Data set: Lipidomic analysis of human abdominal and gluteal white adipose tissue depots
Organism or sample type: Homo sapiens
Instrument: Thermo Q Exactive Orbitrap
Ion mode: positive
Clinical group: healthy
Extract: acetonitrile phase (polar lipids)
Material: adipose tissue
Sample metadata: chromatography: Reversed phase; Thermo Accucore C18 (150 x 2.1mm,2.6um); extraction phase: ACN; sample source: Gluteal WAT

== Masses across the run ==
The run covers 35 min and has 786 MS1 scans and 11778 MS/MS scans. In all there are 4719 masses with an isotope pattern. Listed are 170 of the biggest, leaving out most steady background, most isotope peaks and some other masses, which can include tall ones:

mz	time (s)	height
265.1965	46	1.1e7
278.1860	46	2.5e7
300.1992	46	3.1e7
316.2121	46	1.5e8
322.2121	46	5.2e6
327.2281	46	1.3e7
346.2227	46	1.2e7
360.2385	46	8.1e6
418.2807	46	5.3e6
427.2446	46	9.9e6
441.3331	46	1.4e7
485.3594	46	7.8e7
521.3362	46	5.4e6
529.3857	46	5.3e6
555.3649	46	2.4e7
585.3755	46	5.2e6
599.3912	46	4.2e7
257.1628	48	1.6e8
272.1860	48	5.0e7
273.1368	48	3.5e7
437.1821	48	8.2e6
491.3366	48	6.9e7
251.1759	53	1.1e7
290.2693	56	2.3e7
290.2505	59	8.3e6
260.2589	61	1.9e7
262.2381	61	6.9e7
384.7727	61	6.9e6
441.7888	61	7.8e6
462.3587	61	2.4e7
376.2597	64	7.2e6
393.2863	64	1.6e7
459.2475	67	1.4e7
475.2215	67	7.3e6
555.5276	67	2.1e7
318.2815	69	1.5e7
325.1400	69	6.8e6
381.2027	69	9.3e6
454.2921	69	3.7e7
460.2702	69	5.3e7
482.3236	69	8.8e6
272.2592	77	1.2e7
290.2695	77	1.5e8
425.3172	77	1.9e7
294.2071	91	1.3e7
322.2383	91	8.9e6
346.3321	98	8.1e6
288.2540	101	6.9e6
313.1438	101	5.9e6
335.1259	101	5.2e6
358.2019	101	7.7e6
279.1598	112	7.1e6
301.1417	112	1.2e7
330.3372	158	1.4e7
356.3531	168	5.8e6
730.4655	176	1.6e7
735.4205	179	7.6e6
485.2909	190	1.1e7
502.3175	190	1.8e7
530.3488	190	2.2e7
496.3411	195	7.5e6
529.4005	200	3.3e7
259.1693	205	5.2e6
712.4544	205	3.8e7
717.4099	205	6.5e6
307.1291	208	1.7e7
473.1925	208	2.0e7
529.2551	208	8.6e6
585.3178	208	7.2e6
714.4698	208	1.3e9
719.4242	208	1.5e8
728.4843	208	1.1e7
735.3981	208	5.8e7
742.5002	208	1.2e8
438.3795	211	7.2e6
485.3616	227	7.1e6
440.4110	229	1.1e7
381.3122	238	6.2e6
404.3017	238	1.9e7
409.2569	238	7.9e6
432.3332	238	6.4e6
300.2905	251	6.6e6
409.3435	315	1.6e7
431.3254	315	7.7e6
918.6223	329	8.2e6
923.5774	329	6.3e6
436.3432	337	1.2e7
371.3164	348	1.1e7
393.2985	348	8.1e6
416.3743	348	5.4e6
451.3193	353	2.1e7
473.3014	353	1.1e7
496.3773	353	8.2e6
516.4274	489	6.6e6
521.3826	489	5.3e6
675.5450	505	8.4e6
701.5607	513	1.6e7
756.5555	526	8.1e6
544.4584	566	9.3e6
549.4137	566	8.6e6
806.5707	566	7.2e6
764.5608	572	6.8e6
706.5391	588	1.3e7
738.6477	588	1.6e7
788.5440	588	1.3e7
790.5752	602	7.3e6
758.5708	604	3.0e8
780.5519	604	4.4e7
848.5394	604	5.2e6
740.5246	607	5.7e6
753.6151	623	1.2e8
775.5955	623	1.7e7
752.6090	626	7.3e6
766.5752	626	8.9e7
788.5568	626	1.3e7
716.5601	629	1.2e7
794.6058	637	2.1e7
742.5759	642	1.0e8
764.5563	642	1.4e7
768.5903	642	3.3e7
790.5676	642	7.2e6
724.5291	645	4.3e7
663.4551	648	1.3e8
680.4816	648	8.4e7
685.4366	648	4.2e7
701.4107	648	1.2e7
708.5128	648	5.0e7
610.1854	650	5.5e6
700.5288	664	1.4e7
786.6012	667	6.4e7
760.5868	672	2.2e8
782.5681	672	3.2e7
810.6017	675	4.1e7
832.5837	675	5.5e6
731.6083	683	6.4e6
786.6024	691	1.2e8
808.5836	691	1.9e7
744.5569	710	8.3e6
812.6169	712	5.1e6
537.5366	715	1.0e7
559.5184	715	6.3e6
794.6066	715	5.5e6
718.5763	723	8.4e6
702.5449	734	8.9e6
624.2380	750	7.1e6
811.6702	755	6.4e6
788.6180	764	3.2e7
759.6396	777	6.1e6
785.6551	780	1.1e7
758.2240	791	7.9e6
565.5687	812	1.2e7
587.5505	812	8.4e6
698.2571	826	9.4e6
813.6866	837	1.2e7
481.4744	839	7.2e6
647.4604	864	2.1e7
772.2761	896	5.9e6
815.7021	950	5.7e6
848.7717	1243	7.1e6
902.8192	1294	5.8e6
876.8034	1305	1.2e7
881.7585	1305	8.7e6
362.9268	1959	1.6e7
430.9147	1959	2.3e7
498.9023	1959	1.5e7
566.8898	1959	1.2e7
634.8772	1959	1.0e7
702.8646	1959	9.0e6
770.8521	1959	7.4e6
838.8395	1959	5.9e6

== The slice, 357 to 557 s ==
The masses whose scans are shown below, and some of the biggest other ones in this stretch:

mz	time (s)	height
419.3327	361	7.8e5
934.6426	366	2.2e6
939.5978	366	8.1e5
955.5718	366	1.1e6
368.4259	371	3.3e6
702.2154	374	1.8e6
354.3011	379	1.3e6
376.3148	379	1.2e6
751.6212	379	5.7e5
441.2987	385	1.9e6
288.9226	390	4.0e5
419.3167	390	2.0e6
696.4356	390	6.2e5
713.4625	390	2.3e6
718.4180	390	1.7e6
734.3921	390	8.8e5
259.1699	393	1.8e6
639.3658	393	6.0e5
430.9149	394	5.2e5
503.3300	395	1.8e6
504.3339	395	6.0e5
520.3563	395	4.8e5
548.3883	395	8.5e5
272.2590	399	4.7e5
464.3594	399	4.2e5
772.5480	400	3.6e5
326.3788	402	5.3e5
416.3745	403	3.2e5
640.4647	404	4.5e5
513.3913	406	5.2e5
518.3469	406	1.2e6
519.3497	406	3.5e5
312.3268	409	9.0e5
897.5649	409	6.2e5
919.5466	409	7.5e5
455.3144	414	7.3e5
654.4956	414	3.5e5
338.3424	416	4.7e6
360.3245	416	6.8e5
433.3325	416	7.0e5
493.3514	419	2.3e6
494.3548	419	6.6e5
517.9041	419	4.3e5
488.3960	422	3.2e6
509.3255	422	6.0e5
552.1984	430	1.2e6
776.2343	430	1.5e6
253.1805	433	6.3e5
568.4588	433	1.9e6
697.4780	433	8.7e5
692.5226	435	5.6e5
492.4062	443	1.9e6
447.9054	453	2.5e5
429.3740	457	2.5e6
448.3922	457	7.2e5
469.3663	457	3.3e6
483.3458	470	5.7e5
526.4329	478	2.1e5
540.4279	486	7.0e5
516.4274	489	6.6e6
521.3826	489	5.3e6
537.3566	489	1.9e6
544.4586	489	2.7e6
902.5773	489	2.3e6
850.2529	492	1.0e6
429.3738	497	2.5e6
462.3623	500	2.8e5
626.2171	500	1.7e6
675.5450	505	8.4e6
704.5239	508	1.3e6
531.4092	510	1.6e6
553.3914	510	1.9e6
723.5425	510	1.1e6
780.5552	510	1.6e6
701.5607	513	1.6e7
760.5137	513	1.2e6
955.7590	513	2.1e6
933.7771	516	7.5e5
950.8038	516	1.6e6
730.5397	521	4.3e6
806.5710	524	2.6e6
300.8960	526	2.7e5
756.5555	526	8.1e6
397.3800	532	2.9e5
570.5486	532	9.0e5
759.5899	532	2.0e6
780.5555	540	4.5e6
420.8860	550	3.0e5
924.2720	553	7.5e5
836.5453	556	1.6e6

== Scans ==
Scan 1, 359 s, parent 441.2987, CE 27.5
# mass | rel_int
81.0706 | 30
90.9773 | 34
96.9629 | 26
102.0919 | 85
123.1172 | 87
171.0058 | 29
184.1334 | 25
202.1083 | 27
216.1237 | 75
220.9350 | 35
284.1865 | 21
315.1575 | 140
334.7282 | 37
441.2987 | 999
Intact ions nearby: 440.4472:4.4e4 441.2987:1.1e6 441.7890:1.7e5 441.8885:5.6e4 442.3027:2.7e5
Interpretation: [M+Na]+ of C26H42O4; probably Diisononyl phthalate, CC(C)CCCCCCOC(=O)c1ccccc1C(=O)OCCCCCCC(C)C or a near isomer.

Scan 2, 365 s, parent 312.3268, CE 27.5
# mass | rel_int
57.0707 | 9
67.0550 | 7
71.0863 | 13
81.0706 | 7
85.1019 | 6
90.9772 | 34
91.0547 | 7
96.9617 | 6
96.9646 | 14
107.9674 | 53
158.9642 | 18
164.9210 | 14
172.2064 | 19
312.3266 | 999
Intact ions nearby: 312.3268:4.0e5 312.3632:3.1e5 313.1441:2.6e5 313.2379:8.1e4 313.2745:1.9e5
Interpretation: Fragments with one fitting formula: 172.2064 C11H26N+, 91.0547 C7H7+, 85.1019 C6H13+, 81.0706 C6H9+. No confident formula. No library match. The spectrum may be mixed.

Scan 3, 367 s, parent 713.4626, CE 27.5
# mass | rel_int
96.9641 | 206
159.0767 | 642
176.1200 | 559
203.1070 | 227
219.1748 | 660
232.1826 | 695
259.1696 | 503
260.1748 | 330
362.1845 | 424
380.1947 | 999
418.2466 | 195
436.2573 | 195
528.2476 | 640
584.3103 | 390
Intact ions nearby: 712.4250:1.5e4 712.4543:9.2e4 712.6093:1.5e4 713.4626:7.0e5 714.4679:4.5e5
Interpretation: Fragments with one fitting formula: 159.0767 C6H11N2O3+. No confident formula. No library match.

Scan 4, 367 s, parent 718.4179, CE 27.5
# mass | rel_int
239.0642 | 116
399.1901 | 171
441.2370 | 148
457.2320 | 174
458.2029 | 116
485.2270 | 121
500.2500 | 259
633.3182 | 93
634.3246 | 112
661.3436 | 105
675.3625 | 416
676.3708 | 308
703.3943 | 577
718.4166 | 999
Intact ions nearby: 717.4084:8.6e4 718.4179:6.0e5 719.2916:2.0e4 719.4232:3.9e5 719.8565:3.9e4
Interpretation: Mass differences fit C3H6 to 676.3708. Ranked ion formulas (unconfirmed): C39H60NO11+, score 0.60. Assuming C39H60NO11+: fragment formulas: 676.3708 C36H54NO11+, 634.3246 C33H48NO11+, 500.2500 C24H38NO10+, 458.2029 C21H32NO10+. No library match.

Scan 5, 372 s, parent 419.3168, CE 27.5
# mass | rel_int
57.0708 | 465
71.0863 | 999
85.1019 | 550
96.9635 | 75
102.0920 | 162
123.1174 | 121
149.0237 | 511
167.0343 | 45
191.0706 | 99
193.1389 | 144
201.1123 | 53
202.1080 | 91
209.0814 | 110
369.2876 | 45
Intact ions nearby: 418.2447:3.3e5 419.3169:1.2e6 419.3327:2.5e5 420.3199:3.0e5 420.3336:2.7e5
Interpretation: This mass peaks at the same time as that of scan 1, and together they fit one molecule, C26H42O4, as [M+Na]+ there and [M+H]+ here. Without that clue: Fragments with one fitting formula: 123.1174 C9H15+, 102.0920 C5H12NO+, 85.1019 C6H13+. No confident formula. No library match.

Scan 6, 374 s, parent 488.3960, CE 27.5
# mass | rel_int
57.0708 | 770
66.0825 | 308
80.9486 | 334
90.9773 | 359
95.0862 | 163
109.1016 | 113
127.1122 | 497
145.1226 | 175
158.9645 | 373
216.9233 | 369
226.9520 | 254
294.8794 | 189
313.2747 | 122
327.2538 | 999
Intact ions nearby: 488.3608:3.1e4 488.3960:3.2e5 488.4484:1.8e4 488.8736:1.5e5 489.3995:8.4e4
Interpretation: Ion formula probably C27H54NO6+.
Assigned peaks: 327.2538 = C19H35O4+; 313.2747 = C19H37O3+; 145.1226 = C8H17O2+; 127.1122 = C8H15O+; 109.1016 = C8H13+; 95.0862 = C7H11+; 57.0708 = C4H9+

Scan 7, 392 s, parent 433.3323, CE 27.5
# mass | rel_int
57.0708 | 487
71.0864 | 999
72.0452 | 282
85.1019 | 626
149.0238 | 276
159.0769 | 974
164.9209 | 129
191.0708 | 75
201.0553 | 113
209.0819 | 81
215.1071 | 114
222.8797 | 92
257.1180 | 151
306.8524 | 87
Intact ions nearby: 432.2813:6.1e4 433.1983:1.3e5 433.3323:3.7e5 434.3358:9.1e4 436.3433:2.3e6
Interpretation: [M+H]+ of C27H44O4; a weak lead is 2-O-(6-methylheptyl) 1-O-undecyl benzene-1,2-dicarboxylate, CCCCCCCCCCCOC(=O)c1ccccc1C(=O)OCCCCCC(C)C or something close to it. Confidence 0.51.
Assigned peaks: 215.1071 = C14H15O2+; 209.0819 = C11H13O4+; 191.0708 = C11H11O3+; 149.0238 = C8H5O3+; 85.1019 = C6H13+; 71.0864 = C5H11+; 57.0708 = C4H9+

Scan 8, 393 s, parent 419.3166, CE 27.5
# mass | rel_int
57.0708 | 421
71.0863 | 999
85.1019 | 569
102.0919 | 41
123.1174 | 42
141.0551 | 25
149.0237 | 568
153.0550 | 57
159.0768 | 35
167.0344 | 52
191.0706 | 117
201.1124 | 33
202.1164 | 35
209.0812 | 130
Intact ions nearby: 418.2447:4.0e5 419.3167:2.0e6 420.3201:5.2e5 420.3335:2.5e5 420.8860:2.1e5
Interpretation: This mass peaks at the same time as that of scan 1, and together they fit one molecule, C26H42O4, as [M+Na]+ there and [M+H]+ here. Without that clue: Fragments with one fitting formula: 153.0550 C8H9O3+, 85.1019 C6H13+. No confident formula. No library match.

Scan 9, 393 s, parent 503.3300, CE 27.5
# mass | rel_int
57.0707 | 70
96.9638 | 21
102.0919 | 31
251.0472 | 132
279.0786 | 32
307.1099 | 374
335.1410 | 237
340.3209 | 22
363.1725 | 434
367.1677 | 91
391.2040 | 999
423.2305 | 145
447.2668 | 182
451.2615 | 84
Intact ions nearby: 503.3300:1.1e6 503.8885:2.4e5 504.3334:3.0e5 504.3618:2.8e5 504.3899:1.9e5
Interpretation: Tentatively bis(2,4-ditert-butylphenyl) ethyl phosphate, CCOP(=O)(Oc1ccc(C(C)(C)C)cc1C(C)(C)C)Oc1ccc(C(C)(C)C)cc1C(C)(C)C (C30H47O4P, [M+H]+). Confidence 0.66. Class: Organic phosphoric acids and derivatives.
Structure candidates for C30H47O4P [M+H]+, most likely first: 66% bis(2,4-ditert-butylphenyl) ethyl phosphate, CCOP(=O)(Oc1ccc(C(C)(C)C)cc1C(C)(C)C)Oc1ccc(C(C)(C)C)cc1C(C)(C)C; 34% none of these
Assigned peaks: 447.2668 = C26H40O4P+; 391.2040 = C22H32O4P+; 363.1725 = C20H28O4P+; 335.1410 = C18H24O4P+; 307.1099 = C16H20O4P+; 251.0472 = C12H12O4P+; 57.0707 = C4H9+

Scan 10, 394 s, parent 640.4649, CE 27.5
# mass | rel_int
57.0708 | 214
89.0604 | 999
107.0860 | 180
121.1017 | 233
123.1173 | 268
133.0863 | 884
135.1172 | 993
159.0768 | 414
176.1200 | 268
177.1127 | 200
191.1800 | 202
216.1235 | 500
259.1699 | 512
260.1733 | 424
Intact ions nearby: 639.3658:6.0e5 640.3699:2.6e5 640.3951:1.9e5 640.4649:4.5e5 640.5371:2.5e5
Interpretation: Ion formula probably C32H66NO11+. This spectrum alone may not be enough to confirm it. Confidence 0.79. The spectrum may be mixed.
Assigned peaks: 259.1699 = C17H23O2+; 216.1235 = C10H18NO4+; 191.1800 = C14H23+; 177.1127 = C8H17O4+; 176.1200 = C12H16O+•; 135.1172 = C10H15+; 133.0863 = C6H13O3+; 123.1173 = C9H15+; 121.1017 = C9H13+; 107.0860 = C8H11+; 89.0604 = C4H9O2+; 57.0708 = C4H9+

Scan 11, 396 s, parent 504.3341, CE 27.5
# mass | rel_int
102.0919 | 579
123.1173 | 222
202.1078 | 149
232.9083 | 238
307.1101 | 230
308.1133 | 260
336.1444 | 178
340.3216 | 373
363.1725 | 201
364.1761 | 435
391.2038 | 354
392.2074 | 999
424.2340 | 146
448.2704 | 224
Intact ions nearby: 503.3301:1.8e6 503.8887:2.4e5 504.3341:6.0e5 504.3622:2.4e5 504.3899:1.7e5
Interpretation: Ion formula C30H48O4P+; adduct and structure open. What was isolated is the M+1 isotope of that ion. The spectrum may be mixed.

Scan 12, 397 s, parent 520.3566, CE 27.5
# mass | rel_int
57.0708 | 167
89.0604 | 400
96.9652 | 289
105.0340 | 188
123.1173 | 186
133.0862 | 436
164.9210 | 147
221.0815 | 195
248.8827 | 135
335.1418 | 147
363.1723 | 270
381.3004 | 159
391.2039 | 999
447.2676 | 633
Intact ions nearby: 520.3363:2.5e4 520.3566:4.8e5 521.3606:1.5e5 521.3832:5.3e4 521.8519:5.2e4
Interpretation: Elutes with scan 9, and together they fit one molecule, C30H47O4P, as [M+H]+ there and [M+NH4]+ here. That would make the ion C30H51NO4P+.
Structure candidates for C30H47O4P [M+NH4]+, most likely first: 39% bis(2,4-ditert-butylphenyl) ethyl phosphate, CCOP(=O)(Oc1ccc(C(C)(C)C)cc1C(C)(C)C)Oc1ccc(C(C)(C)C)cc1C(C)(C)C; 4% bis(2,6-ditert-butyl-4-methylphenyl) hydrogen phosphate, Cc1cc(C(C)(C)C)c(OP(=O)(O)Oc2c(C(C)(C)C)cc(C)cc2C(C)(C)C)c(C(C)(C)C)c1; 57% none of these
Assigned peaks: 447.2676 = C26H40O4P+; 391.2039 = C22H32O4P+; 363.1723 = C20H28O4P+; 335.1418 = C18H24O4P+; 123.1173 = C9H15+; 105.0340 = C7H5O+; 57.0708 = C4H9+

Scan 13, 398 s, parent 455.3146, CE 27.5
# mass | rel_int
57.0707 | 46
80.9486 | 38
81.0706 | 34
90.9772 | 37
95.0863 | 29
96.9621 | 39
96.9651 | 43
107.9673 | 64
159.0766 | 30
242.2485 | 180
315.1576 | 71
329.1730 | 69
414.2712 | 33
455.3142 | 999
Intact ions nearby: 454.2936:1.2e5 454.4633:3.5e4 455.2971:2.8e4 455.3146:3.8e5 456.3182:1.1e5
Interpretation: Comes out with scan 7, and together they fit one molecule, C27H44O4, as [M+H]+ there and [M+Na]+ here. That would make the ion C27H44NaO4+.

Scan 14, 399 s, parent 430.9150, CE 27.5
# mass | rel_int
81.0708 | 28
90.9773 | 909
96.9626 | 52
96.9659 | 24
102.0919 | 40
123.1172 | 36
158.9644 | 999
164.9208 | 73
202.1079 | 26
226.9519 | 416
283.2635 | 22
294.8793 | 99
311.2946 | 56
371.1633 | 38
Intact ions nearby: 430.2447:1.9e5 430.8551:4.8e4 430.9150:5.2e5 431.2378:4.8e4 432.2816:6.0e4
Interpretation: Reads as salt cluster ion. Confidence 0.84.

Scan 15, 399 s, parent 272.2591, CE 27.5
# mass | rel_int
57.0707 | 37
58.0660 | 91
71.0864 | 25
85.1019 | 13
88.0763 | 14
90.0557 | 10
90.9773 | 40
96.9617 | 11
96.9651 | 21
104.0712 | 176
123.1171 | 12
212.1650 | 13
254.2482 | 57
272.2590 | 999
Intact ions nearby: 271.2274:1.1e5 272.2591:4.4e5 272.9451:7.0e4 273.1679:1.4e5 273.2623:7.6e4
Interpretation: [M+H]+ of C16H33NO2; probably 2-(Dodecyldimethylammonio)acetate, CCCCCCCCCCCC[N+](C)(C)CC(=O)[O-] or a near isomer. Confidence 0.73.
Assigned peaks: 272.2590 = C16H34NO2+ (precursor); 254.2482 = C16H32NO+; 123.1171 = C9H15+; 104.0712 = C4H10NO2+; 90.0557 = C3H8NO2+; 88.0763 = C4H10NO+; 85.1019 = C6H13+; 71.0864 = C5H11+; 58.0660 = C3H8N+; 57.0707 = C4H9+

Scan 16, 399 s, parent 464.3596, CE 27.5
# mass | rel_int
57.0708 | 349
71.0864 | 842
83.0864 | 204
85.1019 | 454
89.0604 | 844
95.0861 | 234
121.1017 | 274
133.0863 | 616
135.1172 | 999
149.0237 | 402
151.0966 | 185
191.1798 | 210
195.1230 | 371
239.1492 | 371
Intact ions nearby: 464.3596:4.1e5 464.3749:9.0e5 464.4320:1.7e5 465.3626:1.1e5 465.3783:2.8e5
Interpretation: Ion formula probably C24H50NO7+. This spectrum alone may not be enough to confirm it. Confidence 0.81. The spectrum may be mixed.
Structure candidates for C24H46O7 [M+NH4]+, most likely first: 48% Tetraethylene glycol di(2-ethylhexanoate), CCCCC(CC)C(=O)OCCOCCOCCOCCOC(=O)C(CC)CCCC; 3% 2-[2-[2-(2-octanoyloxyethoxy)ethoxy]ethoxy]ethyl octanoate, CCCCCCCC(=O)OCCOCCOCCOCCOC(=O)CCCCCCC; 49% none of these
Assigned peaks: 239.1492 = C10H23O6+; 195.1230 = C8H19O5+; 191.1798 = C14H23+; 151.0966 = C6H15O4+; 149.0237 = C8H5O3+; 135.1172 = C10H15+; 121.1017 = C9H13+; 95.0861 = C7H11+; 85.1019 = C6H13+; 83.0864 = C6H11+; 71.0864 = C5H11+; 57.0708 = C4H9+

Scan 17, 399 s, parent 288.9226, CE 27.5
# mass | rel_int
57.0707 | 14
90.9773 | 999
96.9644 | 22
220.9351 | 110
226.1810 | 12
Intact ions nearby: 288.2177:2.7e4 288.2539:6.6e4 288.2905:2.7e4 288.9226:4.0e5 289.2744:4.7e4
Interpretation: Reads as inorganic or metal-containing ion. A better scan would help confirm this. Confidence 0.78.

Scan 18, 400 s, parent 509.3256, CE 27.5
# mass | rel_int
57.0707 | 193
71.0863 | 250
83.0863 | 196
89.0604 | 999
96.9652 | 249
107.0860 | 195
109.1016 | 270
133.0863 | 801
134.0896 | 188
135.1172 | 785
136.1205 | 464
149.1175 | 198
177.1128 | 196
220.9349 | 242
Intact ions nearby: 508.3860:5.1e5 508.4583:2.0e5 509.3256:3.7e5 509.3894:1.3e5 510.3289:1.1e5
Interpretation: This mass peaks at the same time as that of scan 6, and the two masses fit one molecule, C27H50O6, as [M+NH4]+ there and [M+K]+ here. So this ion is probably C27H50KO6+.
Assigned peaks: 149.1175 = C7H17O3+; 135.1172 = C10H15+; 109.1016 = C8H13+; 107.0860 = C8H11+; 83.0863 = C6H11+; 71.0863 = C5H11+; 57.0707 = C4H9+

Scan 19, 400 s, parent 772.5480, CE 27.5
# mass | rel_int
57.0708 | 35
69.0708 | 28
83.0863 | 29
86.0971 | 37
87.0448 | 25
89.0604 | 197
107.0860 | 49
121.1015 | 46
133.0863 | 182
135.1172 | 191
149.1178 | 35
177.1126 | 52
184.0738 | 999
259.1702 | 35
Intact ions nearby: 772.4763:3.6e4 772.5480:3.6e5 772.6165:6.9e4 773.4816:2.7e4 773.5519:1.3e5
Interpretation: Probably PC 34:3;O, C42H78NO9P, as [M+H]+. A better scan would help confirm this. Confidence 0.79.
Assigned peaks: 184.0738 = C5H15NO4P+; 135.1172 = C10H15+; 121.1015 = C9H13+; 107.0860 = C8H11+

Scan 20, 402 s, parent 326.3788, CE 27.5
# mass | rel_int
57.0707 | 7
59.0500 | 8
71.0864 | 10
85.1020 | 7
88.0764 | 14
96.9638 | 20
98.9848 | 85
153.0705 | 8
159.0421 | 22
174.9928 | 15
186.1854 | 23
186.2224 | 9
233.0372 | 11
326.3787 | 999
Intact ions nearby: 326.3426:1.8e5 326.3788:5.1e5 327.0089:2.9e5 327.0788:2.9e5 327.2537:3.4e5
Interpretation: Ion formula probably C22H48N+.

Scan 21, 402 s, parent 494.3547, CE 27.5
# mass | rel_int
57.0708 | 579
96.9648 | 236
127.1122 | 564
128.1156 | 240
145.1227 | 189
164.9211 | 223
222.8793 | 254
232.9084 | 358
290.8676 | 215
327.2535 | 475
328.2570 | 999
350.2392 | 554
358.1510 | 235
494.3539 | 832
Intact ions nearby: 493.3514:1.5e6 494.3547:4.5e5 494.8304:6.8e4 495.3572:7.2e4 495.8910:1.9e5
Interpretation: Ion formula C27H50NaO6+; adduct and structure open. What was isolated is the M+1 isotope of that ion.

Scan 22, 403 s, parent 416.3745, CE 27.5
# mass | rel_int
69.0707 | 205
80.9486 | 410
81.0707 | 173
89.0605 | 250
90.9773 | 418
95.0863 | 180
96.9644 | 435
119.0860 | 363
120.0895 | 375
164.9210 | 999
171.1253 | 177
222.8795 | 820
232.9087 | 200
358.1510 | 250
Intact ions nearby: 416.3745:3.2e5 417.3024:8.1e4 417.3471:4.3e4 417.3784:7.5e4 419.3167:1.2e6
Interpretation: Ion formula probably C24H50NO4+. Much of the strong signal is not assigned to this ion.

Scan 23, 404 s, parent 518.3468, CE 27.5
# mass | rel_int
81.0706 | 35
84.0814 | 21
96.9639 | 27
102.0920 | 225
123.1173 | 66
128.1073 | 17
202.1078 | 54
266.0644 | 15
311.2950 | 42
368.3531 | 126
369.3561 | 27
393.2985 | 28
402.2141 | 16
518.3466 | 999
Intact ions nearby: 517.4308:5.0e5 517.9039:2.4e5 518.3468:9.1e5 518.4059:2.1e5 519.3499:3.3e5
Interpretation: Fragments with one fitting formula: 128.1073 C7H14NO+, 123.1173 C9H15+, 102.0920 C5H12NO+, 84.0814 C5H10N+, 81.0706 C6H9+. Ranked ion formulas (unconfirmed): C28H49NNaO6+, score 0.14. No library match.

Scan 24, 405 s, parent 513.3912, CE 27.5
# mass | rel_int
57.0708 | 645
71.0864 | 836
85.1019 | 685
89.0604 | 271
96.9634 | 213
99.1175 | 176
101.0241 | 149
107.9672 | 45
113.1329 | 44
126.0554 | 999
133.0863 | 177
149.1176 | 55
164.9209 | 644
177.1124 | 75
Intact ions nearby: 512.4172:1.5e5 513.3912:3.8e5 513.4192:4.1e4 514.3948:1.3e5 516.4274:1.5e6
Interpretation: Fragments with one fitting formula: 149.1176 C7H17O3+, 133.0863 C6H13O3+, 126.0554 C6H8NO2+, 101.0241 C4H5O3+, 99.1175 C7H15+, 89.0604 C4H9O2+, 85.1019 C6H13+. Possible markers: 133.0863 (polyethylene glycol unit), 89.0604 (polyethylene glycol unit). No confident formula. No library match.

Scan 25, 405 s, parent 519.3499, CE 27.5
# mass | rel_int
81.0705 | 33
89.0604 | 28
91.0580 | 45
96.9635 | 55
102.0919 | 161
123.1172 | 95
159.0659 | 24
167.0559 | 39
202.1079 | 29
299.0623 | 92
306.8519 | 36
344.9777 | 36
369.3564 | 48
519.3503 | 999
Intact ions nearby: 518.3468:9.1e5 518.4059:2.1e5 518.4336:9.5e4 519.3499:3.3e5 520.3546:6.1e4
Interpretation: Fragments with one fitting formula: 159.0659 C7H11O4+, 123.1172 C9H15+, 102.0919 C5H12NO+, 89.0604 C4H9O2+, 81.0705 C6H9+. Possible markers: 89.0604 (polyethylene glycol unit). No confident formula. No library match.

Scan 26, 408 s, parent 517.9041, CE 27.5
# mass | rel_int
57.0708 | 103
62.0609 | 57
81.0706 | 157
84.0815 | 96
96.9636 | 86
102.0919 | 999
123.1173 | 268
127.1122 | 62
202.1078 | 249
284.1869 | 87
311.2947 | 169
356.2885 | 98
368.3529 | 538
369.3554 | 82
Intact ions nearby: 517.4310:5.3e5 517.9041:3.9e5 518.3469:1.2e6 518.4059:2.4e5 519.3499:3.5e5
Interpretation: Fragments with one fitting formula: 127.1122 C8H15O+, 123.1173 C9H15+, 102.0919 C5H12NO+, 84.0815 C5H10N+. No confident formula. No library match. The spectrum may be mixed.

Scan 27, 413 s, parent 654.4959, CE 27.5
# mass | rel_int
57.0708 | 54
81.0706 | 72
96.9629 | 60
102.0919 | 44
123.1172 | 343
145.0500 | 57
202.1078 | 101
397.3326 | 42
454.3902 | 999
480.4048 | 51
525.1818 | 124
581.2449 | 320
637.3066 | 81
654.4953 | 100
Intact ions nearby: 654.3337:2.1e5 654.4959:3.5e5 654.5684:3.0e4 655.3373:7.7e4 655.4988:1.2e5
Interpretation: Fragments with one fitting formula: 145.0500 C6H9O4+, 123.1172 C9H15+, 81.0706 C6H9+. No confident formula. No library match.

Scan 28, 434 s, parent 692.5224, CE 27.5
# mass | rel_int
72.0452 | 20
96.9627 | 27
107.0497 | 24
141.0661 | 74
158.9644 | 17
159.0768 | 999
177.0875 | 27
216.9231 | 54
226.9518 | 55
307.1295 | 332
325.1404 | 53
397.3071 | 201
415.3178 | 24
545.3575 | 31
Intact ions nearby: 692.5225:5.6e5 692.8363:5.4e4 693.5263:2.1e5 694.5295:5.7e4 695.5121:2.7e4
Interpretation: Ranked ion formulas (unconfirmed): C39H70N3O7+, score 0.73. Assuming C39H70N3O7+: assigned product ions: 397.3071 C22H41N2O4+, 325.1404 C15H21N2O6+, 307.1295 C15H19N2O5+, 159.0768 C6H11N2O3+, 141.0661 C6H9N2O2+. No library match.

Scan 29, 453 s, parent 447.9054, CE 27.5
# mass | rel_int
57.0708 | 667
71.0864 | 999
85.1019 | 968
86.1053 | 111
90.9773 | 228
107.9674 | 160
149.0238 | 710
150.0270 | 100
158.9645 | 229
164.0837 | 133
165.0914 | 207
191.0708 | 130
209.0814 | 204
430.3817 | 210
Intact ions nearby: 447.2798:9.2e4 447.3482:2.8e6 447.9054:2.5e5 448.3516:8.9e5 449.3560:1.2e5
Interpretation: Fragments with one fitting formula: 85.1019 C6H13+. No confident formula. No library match. The spectrum may be mixed.

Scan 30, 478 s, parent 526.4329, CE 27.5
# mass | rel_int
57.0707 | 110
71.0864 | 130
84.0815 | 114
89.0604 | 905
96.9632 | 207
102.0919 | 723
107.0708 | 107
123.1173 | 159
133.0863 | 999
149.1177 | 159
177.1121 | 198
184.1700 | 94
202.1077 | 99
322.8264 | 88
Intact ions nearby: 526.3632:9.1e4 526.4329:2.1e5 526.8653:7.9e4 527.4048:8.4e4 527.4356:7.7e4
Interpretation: Ion formula probably C27H60NO8+. This spectrum alone may not be enough to confirm it. Confidence 0.82.
Assigned peaks: 202.1077 = C9H16NO4+; 184.1700 = C11H22NO+; 149.1177 = C7H17O3+; 123.1173 = C9H15+; 107.0708 = C4H11O3+; 71.0864 = C5H11+; 57.0707 = C4H9+

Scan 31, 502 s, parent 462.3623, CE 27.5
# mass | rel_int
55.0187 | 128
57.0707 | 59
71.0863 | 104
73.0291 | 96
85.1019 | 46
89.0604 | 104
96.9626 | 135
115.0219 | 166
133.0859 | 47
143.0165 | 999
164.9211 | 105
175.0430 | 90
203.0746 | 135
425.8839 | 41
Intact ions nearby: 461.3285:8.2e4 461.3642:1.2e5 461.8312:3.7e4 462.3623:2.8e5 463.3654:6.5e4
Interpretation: Fragments with one fitting formula: 89.0604 C4H9O2+, 73.0291 C3H5O2+. Ranked ion formulas (unconfirmed): C25H52NO4S+, score 0.46. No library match.

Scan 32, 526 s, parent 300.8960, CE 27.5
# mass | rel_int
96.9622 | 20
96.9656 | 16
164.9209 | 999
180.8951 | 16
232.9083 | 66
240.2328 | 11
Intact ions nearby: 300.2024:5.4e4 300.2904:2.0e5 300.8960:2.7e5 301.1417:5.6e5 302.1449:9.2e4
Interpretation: Reads as inorganic or metal-containing ion. Confidence 0.80. The spectrum may be mixed.

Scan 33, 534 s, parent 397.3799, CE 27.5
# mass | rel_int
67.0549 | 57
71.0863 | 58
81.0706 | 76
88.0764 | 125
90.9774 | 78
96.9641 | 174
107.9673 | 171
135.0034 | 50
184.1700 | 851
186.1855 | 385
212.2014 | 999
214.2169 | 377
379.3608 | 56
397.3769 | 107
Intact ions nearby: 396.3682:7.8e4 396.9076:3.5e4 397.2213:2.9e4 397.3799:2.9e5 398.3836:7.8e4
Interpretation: Ranked ion formulas (unconfirmed): C24H49N2O2+, score 0.77. Top candidate: [M+H]+ of C24H48N2O2. Assuming C24H49N2O2+: assigned ions: 214.2169 C13H28NO+, 212.2014 C13H26NO+, 186.1855 C11H24NO+, 184.1700 C11H22NO+, 88.0764 C4H10NO+, 81.0706 C6H9+, 71.0863 C5H11+, 67.0549 C5H7+. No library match.

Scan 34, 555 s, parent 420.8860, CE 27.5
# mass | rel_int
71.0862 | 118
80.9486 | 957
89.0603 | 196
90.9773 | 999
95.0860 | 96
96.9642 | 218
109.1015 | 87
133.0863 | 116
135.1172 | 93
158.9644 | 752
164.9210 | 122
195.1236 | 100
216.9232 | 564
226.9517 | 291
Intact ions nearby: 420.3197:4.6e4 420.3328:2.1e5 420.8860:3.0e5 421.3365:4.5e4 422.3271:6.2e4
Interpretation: Reads as inorganic or metal-containing ion. Confidence 0.80.

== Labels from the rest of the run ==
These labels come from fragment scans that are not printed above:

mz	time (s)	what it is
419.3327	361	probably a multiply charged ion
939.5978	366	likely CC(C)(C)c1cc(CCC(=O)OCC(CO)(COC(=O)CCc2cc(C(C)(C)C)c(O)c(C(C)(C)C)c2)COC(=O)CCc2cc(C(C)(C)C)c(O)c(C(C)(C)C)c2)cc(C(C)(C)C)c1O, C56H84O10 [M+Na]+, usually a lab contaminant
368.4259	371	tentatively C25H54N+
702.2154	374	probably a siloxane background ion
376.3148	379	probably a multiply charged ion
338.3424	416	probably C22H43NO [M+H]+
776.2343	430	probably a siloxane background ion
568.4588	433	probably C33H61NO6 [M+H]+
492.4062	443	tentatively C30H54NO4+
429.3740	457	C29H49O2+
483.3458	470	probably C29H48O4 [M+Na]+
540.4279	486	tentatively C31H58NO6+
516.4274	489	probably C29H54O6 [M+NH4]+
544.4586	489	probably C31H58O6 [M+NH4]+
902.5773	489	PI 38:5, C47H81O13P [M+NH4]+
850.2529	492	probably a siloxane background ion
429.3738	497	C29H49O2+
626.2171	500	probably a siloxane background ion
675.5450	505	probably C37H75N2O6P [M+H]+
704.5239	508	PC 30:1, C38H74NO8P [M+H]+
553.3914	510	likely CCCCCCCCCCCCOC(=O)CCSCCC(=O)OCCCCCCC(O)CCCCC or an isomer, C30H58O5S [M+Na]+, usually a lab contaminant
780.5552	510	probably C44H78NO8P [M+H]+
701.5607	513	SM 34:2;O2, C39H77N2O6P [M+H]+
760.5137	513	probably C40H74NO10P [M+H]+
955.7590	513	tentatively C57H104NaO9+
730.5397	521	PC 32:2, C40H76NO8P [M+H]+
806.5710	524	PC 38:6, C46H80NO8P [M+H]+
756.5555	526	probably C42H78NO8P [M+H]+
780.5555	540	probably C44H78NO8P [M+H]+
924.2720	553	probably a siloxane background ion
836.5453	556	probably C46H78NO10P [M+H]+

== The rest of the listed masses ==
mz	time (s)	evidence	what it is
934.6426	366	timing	probably [M+NH4]+ of the molecule that gives 939.5978 (C56H84O10), usually a lab contaminant
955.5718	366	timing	probably [M+K]+ of the molecule that gives 939.5978 (C56H84O10), usually a lab contaminant
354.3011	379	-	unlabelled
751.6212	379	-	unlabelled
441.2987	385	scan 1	likely Diisononyl phthalate or an isomer, C26H42O4 [M+Na]+, usually a lab contaminant
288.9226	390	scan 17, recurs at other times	probably an inorganic or metal-containing ion (perhaps background, or a peak's tail)
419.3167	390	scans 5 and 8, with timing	probably [M+H]+ of the molecule that gives 441.2987 (likely Diisononyl phthalate or an isomer), usually a lab contaminant
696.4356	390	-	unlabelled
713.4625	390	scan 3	unlabelled
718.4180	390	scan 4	unlabelled
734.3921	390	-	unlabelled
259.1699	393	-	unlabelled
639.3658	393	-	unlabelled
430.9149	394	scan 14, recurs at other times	probably a salt cluster ion (perhaps background, or a peak's tail)
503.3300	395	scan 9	tentatively bis(2,4-ditert-butylphenyl) ethyl phosphate, C30H47O4P [M+H]+, usually a lab contaminant
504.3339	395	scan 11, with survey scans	probably an isotope peak of 503.3300
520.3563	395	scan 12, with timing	probably [M+NH4]+ of the molecule that gives 503.3300 (tentatively bis(2,4-ditert-butylphenyl) ethyl phosphate), usually a lab contaminant
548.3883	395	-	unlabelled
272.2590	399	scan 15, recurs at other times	likely 2-(Dodecyldimethylammonio)acetate or an isomer, C16H33NO2 [M+H]+, usually a lab contaminant (perhaps background, or a peak's tail)
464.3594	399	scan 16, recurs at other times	tentatively C24H50NO7+ (the spectrum may be mixed) (perhaps background, or a peak's tail)
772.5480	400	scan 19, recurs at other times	likely PC 34:3;O, C42H78NO9P [M+H]+ (perhaps background, or a peak's tail)
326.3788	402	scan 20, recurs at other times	tentatively C22H48N+ (perhaps background, or a peak's tail)
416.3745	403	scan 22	tentatively C24H50NO4+ (the spectrum may be mixed)
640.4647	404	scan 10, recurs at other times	tentatively C32H66NO11+ (the spectrum may be mixed) (perhaps background, or a peak's tail)
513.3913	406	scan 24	unlabelled
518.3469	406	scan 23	unlabelled
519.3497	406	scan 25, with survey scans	probably an isotope peak of 518.3469
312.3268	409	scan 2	unlabelled
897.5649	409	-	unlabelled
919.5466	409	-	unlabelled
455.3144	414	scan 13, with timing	probably [M+Na]+ of the molecule that gives 433.3325 (C27H44O4), usually a lab contaminant
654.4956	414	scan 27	unlabelled
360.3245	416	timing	probably [M+Na]+ of the molecule that gives 338.3424 (C22H43NO)
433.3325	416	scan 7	tentatively 2-O-(6-methylheptyl) 1-O-undecyl benzene-1,2-dicarboxylate or an isomer, C27H44O4 [M+H]+, usually a lab contaminant
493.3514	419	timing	probably [M+Na]+ of the molecule that gives 488.3960 (tentatively C27H50O6)
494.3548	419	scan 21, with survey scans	probably an isotope peak of 493.3514
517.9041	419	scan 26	unlabelled
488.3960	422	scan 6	tentatively C27H54NO6+, which with 493.3514 and 509.3255 fits [M+NH4]+ of C27H50O6
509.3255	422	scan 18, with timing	probably [M+K]+ of the molecule that gives 488.3960 (tentatively C27H50O6)
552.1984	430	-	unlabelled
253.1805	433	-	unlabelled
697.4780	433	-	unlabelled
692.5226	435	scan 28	unlabelled
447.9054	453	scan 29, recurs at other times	unlabelled (perhaps background, or a peak's tail)
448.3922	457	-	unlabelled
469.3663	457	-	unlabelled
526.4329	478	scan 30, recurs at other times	tentatively C27H60NO8+ (perhaps background, or a peak's tail)
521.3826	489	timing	probably [M+Na]+ of the molecule that gives 516.4274 (C29H54O6)
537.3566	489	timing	probably [M+K]+ of the molecule that gives 516.4274 (C29H54O6)
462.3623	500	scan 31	unlabelled
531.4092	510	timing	probably [M+H]+ of the molecule that gives 553.3914 (likely CCCCCCCCCCCCOC(=O)CCSCCC(=O)OCCCCCCC(O)CCCCC or an isomer), usually a lab contaminant
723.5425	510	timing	probably [M+Na]+ of the molecule that gives 701.5607 (SM 34:2;O2)
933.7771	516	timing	probably [M+H]+ of the molecule that gives 955.7590 (tentatively C57H104O9)
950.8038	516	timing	probably [M+NH4]+ of the molecule that gives 955.7590 (tentatively C57H104O9)
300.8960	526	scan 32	probably an inorganic or metal-containing ion
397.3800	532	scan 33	unlabelled
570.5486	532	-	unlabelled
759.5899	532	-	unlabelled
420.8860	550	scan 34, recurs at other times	probably an inorganic or metal-containing ion (perhaps background, or a peak's tail)

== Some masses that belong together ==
- At 366 s, 3 masses probably come from one molecule, likely CC(C)(C)c1cc(CCC(=O)OCC(CO)(COC(=O)CCc2cc(C(C)(C)C)c(O)c(C(C)(C)C)c2)COC(=O)CCc2cc(C(C)(C)C)c(O)c(C(C)(C)C)c2)cc(C(C)(C)C)c1O (C56H84O10), usually a lab contaminant: 939.5978 [M+Na]+, 934.6426 [M+NH4]+ and 955.5718 [M+K]+.
- At 385 s, 2 masses probably come from one molecule, likely Diisononyl phthalate or an isomer (C26H42O4), usually a lab contaminant: 441.2987 [M+Na]+ and 419.3167 [M+H]+.
- At 395 s, 2 masses probably come from one molecule, tentatively bis(2,4-ditert-butylphenyl) ethyl phosphate (C30H47O4P), usually a lab contaminant: 503.3300 [M+H]+ and 520.3563 [M+NH4]+.
- At 416 s, 2 masses probably come from one molecule, tentatively 2-O-(6-methylheptyl) 1-O-undecyl benzene-1,2-dicarboxylate or an isomer (C27H44O4), usually a lab contaminant: 433.3325 [M+H]+ and 455.3144 [M+Na]+.
- At 416 s, 2 masses probably come from one molecule, C22H43NO: 338.3424 [M+H]+ and 360.3245 [M+Na]+.
- At 422 s, 3 masses probably come from one molecule, C27H50O6: 488.3960 [M+NH4]+, 493.3514 [M+Na]+ and 509.3255 [M+K]+.
- At 489 s, 3 masses probably come from one molecule, C29H54O6: 516.4274 [M+NH4]+, 521.3826 [M+Na]+ and 537.3566 [M+K]+.
- At 510 s, 2 masses probably come from one molecule, likely CCCCCCCCCCCCOC(=O)CCSCCC(=O)OCCCCCCC(O)CCCCC or an isomer (C30H58O5S), usually a lab contaminant: 553.3914 [M+Na]+ and 531.4092 [M+H]+.
- At 513 s, 2 masses probably come from one molecule, SM 34:2;O2 (C39H77N2O6P): 701.5607 [M+H]+ and 723.5425 [M+Na]+.
- At 513 s, 3 masses probably come from one molecule, C57H104O9: 955.7590 [M+Na]+, 933.7771 [M+H]+ and 950.8038 [M+NH4]+.